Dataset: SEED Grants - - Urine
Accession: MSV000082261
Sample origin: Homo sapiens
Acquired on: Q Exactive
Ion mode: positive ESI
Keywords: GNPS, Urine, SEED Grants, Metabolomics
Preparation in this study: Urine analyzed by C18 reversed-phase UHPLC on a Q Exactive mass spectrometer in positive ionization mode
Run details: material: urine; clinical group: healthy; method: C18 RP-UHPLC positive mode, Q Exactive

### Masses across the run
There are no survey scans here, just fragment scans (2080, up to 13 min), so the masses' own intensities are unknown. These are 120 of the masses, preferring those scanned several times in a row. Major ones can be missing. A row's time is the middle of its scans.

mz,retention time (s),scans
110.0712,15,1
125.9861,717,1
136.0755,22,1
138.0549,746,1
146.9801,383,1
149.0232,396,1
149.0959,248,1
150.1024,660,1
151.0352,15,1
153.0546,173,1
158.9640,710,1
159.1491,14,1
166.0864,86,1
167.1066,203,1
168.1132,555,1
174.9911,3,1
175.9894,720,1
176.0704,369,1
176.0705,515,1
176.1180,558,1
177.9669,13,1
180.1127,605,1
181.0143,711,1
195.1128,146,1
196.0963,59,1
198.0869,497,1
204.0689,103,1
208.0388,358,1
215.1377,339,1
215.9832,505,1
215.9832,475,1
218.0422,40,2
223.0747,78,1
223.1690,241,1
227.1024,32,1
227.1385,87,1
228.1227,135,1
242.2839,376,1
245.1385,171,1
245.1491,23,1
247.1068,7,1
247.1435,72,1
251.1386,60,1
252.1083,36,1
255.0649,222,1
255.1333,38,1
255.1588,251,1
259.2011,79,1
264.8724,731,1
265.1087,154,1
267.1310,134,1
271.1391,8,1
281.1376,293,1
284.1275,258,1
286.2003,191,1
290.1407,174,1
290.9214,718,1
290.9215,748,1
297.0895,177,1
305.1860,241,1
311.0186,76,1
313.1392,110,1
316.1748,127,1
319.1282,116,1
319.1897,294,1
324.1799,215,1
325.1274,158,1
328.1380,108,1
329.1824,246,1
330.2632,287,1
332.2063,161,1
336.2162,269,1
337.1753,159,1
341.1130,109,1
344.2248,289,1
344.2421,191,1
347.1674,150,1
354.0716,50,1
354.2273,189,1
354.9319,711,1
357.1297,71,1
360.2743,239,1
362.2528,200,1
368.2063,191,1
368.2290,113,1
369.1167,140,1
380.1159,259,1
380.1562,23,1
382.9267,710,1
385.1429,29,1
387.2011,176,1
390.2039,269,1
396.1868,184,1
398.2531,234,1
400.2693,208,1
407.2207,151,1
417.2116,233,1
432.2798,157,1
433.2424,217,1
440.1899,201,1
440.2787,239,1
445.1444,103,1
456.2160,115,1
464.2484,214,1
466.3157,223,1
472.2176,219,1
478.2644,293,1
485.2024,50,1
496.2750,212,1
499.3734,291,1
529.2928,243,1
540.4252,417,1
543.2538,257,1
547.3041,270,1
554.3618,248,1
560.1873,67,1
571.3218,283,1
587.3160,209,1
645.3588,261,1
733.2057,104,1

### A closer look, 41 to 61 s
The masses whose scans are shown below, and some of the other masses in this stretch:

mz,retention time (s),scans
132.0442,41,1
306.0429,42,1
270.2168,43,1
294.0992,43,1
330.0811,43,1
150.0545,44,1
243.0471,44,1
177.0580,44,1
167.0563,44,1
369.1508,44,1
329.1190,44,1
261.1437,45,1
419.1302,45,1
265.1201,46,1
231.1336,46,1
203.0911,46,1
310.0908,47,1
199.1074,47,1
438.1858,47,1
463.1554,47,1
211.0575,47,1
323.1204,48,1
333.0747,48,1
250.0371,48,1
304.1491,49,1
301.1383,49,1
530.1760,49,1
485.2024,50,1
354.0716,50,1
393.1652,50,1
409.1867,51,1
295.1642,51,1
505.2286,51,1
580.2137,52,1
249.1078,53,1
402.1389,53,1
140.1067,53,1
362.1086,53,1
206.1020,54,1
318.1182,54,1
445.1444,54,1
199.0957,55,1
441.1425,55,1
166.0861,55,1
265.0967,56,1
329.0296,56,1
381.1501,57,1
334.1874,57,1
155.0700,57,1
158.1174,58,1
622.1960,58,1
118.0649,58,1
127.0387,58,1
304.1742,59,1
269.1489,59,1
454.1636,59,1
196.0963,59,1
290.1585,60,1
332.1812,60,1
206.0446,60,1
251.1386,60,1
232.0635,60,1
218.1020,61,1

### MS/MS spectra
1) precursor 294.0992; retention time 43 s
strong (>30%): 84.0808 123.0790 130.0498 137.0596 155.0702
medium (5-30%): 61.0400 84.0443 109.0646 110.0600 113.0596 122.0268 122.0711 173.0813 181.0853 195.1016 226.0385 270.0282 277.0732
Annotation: Tentative composition C11H20NO6S+. A better scan would help confirm this.
Annotated peaks:
  84.0443 C4H6NO+
  84.0808 C5H10N+
  109.0646 C7H9O+
  110.0600 C6H8NO+
  113.0596 C6H9O2+
  122.0268 C3H8NO2S+
  130.0498 C5H8NO3+
  137.0596 C8H9O2+
  155.0702 C8H11O3+
  173.0813 C8H13O4+
  181.0853 C10H13O3+
  195.1016 C11H15O3+
  226.0385 C6H12NO6S+ loss of C5H8
  277.0732 C11H17O6S+ loss of NH3

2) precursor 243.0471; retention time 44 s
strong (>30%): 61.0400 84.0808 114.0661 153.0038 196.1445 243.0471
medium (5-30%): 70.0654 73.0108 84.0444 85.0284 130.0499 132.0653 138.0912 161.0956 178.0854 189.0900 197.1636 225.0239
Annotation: Low-mass fragments fit 85.0284 C4H5O2+, 84.0444 C4H6NO+. Commonly read as 84.0444 (glutamate or glutamine fragment), though other structures fit.

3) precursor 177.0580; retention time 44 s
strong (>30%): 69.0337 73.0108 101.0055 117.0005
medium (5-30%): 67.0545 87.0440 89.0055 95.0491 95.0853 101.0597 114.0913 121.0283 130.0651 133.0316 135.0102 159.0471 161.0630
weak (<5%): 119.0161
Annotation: Likely formula C7H12O3S ([M+H]+, ion C7H13O3S+).
Annotated peaks:
  67.0545 C5H7+
  69.0337 C4H5O+
  73.0108 C3H5S+
  87.0440 C4H7O2+ loss of C3H6OS
  89.0055 C3H5OS+ loss of C4H8O2
  95.0491 C6H7O+
  95.0853 C7H11+ loss of H2O3S
  101.0055 C4H5OS+ loss of C3H8O2
  101.0597 C5H9O2+ loss of C2H4OS
  117.0005 C4H5O2S+ loss of C3H8O
  119.0161 C4H7O2S+ loss of C3H6O
  133.0316 C5H9O2S+ loss of C2H4O
  135.0102 C4H7O3S+ loss of C3H6
  159.0471 C7H11O2S+ loss of H2O

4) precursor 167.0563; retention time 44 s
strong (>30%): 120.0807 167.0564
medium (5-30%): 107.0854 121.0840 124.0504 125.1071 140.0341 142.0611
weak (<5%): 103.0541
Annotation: Likely formula C6H6N4O2 ([M+H]+, ion C6H7N4O2+).

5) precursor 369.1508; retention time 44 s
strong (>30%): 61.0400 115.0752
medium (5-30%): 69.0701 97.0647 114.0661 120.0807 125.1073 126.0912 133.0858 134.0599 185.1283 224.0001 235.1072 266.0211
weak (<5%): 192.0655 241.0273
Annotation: Low-mass fragments fit 133.0858 C6H13O3+, 126.0912 C7H12NO+, 125.1073 C7H13N2+, 120.0807 C8H10N+, 115.0752 C6H11O2+, 114.0661 C4H8N3O+, 97.0647 C6H9O+, 69.0701 C5H9+. Commonly read as 133.0858 (polyethylene glycol unit), though other structures fit. Tentative formulas, best first: C14H21N6O6+, score 0.19.

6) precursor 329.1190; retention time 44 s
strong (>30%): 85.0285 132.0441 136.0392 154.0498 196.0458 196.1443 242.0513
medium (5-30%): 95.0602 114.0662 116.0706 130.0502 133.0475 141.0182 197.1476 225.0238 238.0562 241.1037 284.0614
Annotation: Mass differences fit C2H7N to 284.0614, C3H9NO2 to 238.0562. Low-mass fragments fit 130.0502 C5H8NO3+, 116.0706 C5H10NO2+, 114.0662 C4H8N3O+, 95.0602 C5H7N2+, 85.0285 C4H5O2+.

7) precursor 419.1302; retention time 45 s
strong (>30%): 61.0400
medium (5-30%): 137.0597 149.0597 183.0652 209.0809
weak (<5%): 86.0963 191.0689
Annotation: No confident match or formula.

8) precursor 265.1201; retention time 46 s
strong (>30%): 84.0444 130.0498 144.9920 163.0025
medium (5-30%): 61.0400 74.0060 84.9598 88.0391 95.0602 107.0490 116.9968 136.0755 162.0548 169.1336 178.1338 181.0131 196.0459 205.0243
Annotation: Low-mass fragments fit 169.1336 C9H17N2O+, 130.0498 C5H8NO3+, 107.0490 C7H7O+, 95.0602 C5H7N2+, 88.0391 C3H6NO2+, 84.0444 C4H6NO+. Commonly read as 84.0444 (glutamate or glutamine fragment), though other structures fit.

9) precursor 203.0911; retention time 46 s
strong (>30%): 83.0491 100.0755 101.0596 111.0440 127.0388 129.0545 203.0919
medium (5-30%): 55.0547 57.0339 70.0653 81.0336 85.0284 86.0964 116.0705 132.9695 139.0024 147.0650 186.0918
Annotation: Mass differences fit C6H10O4 to 57.0339. Low-mass fragments fit 129.0545 C6H9O3+, 127.0388 C6H7O3+, 111.0440 C6H7O2+, 101.0596 C5H9O2+, 100.0755 C5H10NO+, 85.0284 C4H5O2+, 83.0491 C5H7O+, 81.0336 C5H5O+, 70.0653 C4H8N+, 57.0339 C3H5O+, 55.0547 C4H7+. Commonly read as 70.0653 (proline immonium), though other structures fit.

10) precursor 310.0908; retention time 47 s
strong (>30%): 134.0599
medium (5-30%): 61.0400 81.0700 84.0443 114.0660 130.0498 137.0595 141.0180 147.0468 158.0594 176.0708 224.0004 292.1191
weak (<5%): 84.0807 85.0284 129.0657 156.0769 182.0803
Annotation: Tentative composition C14H16NO7+.
Annotated peaks:
  81.0700 C6H9+
  84.0443 C4H6NO+
  84.0807 C5H10N+
  85.0284 C4H5O2+
  130.0498 C5H8NO3+
  134.0599 C8H8NO+
  137.0595 C8H9O2+
  141.0180 C6H5O4+
  158.0594 C10H8NO+
  176.0708 C10H10NO2+
  182.0803 C9H12NO3+

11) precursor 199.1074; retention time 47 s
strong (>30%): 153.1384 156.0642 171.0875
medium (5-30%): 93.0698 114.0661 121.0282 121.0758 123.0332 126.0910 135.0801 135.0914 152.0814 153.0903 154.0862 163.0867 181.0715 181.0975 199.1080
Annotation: Likely formula C9H14N2O3 ([M+H]+, ion C9H15N2O3+).

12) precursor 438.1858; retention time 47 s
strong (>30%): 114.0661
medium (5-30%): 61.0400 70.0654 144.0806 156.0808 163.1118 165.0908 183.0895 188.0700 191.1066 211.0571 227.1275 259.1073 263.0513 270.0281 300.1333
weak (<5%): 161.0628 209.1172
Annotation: Low-mass fragments fit 163.1118 C11H15O+, 156.0808 C11H10N+, 144.0806 C10H10N+, 114.0661 C4H8N3O+, 70.0654 C4H8N+. Tentative formulas, best first: C20H28N3O8+, score 0.08.

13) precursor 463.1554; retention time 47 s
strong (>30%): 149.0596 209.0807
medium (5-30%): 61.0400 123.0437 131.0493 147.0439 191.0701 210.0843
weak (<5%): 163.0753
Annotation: Tentative formulas, best first: C18H27N2O12+, score 0.84. The first would be C18H26N2O12 as [M+H]+. If C18H27N2O12+: peaks explained: 209.0807 C11H13O4+, 191.0701 C11H11O3+, 163.0753 C10H11O2+, 149.0596 C9H9O2+, 147.0439 C9H7O2+, 131.0493 C9H7O+, 123.0437 C7H7O2+.

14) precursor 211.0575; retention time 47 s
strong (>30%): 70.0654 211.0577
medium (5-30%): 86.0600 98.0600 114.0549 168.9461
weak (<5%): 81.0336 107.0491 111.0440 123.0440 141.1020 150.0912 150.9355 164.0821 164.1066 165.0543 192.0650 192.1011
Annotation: Low-mass fragments fit 111.0440 C6H7O2+, 81.0336 C5H5O+. Tentative formulas, best first: C6H15N2O2S2+, score 0.14.

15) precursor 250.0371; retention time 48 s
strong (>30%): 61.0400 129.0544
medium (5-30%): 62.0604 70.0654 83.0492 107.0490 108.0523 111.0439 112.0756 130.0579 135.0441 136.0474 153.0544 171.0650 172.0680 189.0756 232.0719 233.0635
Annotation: Low-mass fragments fit 153.0544 C8H9O3+, 129.0544 C6H9O3+, 112.0756 C6H10NO+, 111.0439 C6H7O2+, 107.0490 C7H7O+, 83.0492 C5H7O+, 70.0654 C4H8N+, 62.0604 C2H8NO+.

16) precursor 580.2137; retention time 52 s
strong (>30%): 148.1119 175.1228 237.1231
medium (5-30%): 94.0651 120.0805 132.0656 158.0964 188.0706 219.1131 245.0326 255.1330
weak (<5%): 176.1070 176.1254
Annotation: Low-mass fragments fit 158.0964 C11H12N+, 148.1119 C10H14N+, 132.0656 C5H10NO3+, 120.0805 C8H10N+, 94.0651 C6H8N+. Tentative formulas, best first: C26H34N3O12+, score 0.08.

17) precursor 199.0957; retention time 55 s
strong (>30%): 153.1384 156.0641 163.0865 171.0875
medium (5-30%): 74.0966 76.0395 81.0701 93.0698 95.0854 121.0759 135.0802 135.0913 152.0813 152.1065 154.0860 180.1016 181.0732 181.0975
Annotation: Mass differences fit CH2O2 + H2O to 135.0802. Low-mass fragments fit 154.0860 C8H12NO2+, 152.0813 C7H10N3O+, 135.0913 C8H11N2+, 135.0802 C9H11O+, 121.0759 C7H9N2+, 95.0854 C7H11+, 93.0698 C7H9+, 81.0701 C6H9+, 76.0395 C2H6NO2+.

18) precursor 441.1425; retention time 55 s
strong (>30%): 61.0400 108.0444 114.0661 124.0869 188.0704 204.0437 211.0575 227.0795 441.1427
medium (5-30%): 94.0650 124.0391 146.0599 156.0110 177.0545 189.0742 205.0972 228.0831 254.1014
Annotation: Tentatively Cc1cc(C)nc(NS(=O)(=O)c2ccc(NC3OC(CO)C(O)C(O)C3O)cc2)n1 (C18H24N4O7S, [M+H]+). Class: Benzene and substituted derivatives. A better scan would help confirm this.
Ranked candidates for C18H24N4O7S [M+H]+:
  68% Cc1cc(C)nc(NS(=O)(=O)c2ccc(NC3OC(CO)C(O)C(O)C3O)cc2)n1
  32% none of these
Annotated peaks:
  94.0650 C6H8N+
  108.0444 C6H6NO+
  114.0661 C4H8N3O+
  124.0391 C6H6NO2+
  124.0869 C6H10N3+
  146.0599 C9H8NO+
  156.0110 C6H6NO2S+
  177.0545 C10H9O3+
  188.0704 C11H10NO2+
  205.0972 C11H13N2O2+
  211.0575 C14H11S+
  227.0795 C10H13NO5+•
  254.1014 C12H16NO5+
  441.1427 C18H25N4O7S+ precursor

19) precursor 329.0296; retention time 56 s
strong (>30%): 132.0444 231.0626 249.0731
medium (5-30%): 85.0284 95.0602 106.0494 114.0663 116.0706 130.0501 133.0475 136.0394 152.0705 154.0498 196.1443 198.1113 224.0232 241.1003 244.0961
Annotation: Tentative composition C11H14NaO8S+. Another ion of the same compound would help confirm this.

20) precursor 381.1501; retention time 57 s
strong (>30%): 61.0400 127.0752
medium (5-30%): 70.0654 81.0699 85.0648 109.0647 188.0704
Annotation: Tentative formulas, best first: C14H25N2O10+, score 0.89. The first would be C14H24N2O10 as [M+H]+. If C14H25N2O10+: peaks explained: 188.0704 C11H10NO2+, 127.0752 C7H11O2+, 109.0647 C7H9O+, 85.0648 C5H9O+, 81.0699 C6H9+, 70.0654 C4H8N+.

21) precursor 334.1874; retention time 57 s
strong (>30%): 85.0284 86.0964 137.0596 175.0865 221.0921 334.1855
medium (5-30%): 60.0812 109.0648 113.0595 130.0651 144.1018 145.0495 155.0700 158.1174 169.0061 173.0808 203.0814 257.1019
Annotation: Probably CAR 8:1;O3, C15H27NO7, as [M+H]+.
Annotated peaks:
  60.0812 C3H10N+
  85.0284 C4H5O2+
  86.0964 C5H12N+
  109.0648 C7H9O+
  113.0595 C6H9O2+
  130.0651 C9H8N+
  137.0596 C8H9O2+
  144.1018 C7H14NO2+
  145.0495 C6H9O4+
  155.0700 C8H11O3+
  158.1174 C8H16NO2+
  173.0808 C8H13O4+
  257.1019 C12H17O6+
  334.1855 C15H28NO7+ precursor

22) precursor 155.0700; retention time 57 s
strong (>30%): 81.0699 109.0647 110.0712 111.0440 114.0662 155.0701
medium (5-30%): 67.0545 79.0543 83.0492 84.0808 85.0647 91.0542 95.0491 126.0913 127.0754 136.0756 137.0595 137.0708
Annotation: Mass differences fit H2O to 137.0595, CO to 127.0754, CH2O2 to 109.0647, C2H2O3 to 81.0699. Low-mass fragments fit 127.0754 C7H11O2+, 114.0662 C4H8N3O+, 111.0440 C6H7O2+, 110.0712 C5H8N3+, 109.0647 C7H9O+, 95.0491 C6H7O+, 91.0542 C7H7+, 85.0647 C5H9O+, 83.0492 C5H7O+, 81.0699 C6H9+, 79.0543 C6H7+, 67.0545 C5H7+. Commonly read as 110.0712 (histidine immonium), though other structures fit.

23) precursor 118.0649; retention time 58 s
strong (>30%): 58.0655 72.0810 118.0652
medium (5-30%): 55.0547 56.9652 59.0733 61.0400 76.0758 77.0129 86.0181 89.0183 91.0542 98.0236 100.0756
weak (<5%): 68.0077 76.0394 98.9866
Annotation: Tentative composition C8H8N+.

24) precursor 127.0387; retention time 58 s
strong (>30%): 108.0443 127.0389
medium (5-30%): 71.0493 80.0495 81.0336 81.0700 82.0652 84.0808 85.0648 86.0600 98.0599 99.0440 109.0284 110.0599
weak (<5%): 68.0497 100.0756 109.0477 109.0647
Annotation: Mass differences fit H2O to 109.0284, CO to 99.0440, CH2O2 to 81.0336. Low-mass fragments fit 109.0284 C6H5O2+, 99.0440 C5H7O2+, 81.0336 C5H5O+, 71.0493 C4H7O+.

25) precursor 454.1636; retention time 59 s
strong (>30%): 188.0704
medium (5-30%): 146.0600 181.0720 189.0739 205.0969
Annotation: Tentative composition C19H25N4O9+. The selected precursor is its M+1 isotope peak.

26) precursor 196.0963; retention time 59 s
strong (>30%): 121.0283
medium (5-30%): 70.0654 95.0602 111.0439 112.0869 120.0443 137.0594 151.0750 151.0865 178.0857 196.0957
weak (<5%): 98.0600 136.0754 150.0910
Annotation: Likely formula C10H13NO3 ([M+H]+, ion C10H14NO3+).
Ranked candidates for C10H13NO3 [M+H]+:
  6% Metyrosine, CC(N)(Cc1ccc(O)cc1)C(=O)O
  4% CC12C(=O)NC(=O)C1(C)C1CCC2O1
  90% none of these
Annotated peaks:
  70.0654 C4H8N+
  98.0600 C5H8NO+ loss of C5H6O2
  111.0439 C6H7O2+ loss of C4H7NO
  120.0443 C7H6NO+ loss of C3H8O2
  121.0283 C7H5O2+ loss of C3H9NO
  136.0754 C8H10NO+ loss of C2H4O2
  137.0594 C8H9O2+ loss of C2H5NO
  150.0910 C9H12NO+ loss of CH2O2
  151.0750 C9H11O2+ loss of CH3NO
  178.0857 C10H12NO2+ loss of H2O
  196.0957 C10H14NO3+ precursor

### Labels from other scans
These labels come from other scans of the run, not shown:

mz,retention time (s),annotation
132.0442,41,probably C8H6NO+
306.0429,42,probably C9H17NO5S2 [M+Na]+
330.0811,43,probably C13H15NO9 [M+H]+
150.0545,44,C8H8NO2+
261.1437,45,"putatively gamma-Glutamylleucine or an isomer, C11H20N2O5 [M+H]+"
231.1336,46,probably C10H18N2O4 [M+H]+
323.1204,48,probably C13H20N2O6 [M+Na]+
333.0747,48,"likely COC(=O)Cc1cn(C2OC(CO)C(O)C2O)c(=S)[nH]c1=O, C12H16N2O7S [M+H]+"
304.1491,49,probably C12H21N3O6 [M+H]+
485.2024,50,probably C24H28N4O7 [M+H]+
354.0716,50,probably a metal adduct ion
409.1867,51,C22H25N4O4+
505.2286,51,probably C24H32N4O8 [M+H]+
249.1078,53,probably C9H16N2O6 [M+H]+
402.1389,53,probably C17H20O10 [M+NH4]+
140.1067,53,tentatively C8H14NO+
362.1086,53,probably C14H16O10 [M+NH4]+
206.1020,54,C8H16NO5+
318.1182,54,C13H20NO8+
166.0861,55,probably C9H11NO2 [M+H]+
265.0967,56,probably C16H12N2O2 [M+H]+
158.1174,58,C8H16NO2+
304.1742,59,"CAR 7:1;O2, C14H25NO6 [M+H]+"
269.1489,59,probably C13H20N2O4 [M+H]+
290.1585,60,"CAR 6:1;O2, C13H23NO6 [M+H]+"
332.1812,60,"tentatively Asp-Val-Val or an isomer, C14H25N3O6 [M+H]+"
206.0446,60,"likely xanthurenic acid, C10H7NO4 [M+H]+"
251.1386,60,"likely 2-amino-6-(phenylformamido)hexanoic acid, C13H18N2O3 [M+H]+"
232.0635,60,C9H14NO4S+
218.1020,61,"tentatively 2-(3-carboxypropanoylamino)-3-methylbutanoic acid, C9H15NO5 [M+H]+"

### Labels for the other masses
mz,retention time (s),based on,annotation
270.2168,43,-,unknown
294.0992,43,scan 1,tentatively C11H20NO6S+
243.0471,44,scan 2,unknown
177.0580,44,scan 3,probably C7H12O3S [M+H]+
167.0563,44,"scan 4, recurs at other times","probably C6H6N4O2 [M+H]+ (perhaps background, or a peak's tail)"
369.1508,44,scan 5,unknown
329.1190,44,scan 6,unknown
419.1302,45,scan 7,unknown
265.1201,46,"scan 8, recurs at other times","unknown (perhaps background, or a peak's tail)"
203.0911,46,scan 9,unknown
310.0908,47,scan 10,tentatively C14H16NO7+
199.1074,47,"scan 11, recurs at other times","probably C9H14N2O3 [M+H]+ (perhaps background, or a peak's tail)"
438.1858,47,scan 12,unknown
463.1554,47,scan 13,unknown
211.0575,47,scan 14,unknown
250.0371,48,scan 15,unknown
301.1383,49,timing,probably [M+H]+ of the molecule that gives 323.1204 (C13H20N2O6)
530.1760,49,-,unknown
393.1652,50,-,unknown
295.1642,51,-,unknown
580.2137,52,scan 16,unknown
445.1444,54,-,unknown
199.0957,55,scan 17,unknown
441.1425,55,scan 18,"tentatively Cc1cc(C)nc(NS(=O)(=O)c2ccc(NC3OC(CO)C(O)C(O)C3O)cc2)n1, C18H24N4O7S [M+H]+"
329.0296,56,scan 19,tentatively C11H14NaO8S+
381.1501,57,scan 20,unknown
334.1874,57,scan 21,"likely CAR 8:1;O3, C15H27NO7 [M+H]+"
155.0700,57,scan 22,unknown
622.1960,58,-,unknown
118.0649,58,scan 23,tentatively C8H8N+
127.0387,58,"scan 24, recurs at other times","unknown (perhaps background, or a peak's tail)"
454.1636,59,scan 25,perhaps an isotope peak of C19H25N4O9+
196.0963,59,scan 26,probably C10H13NO3 [M+H]+

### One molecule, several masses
- At 48 s, 2 masses probably come from one molecule, C13H20N2O6: 323.1204 [M+Na]+ and 301.1383 [M+H]+.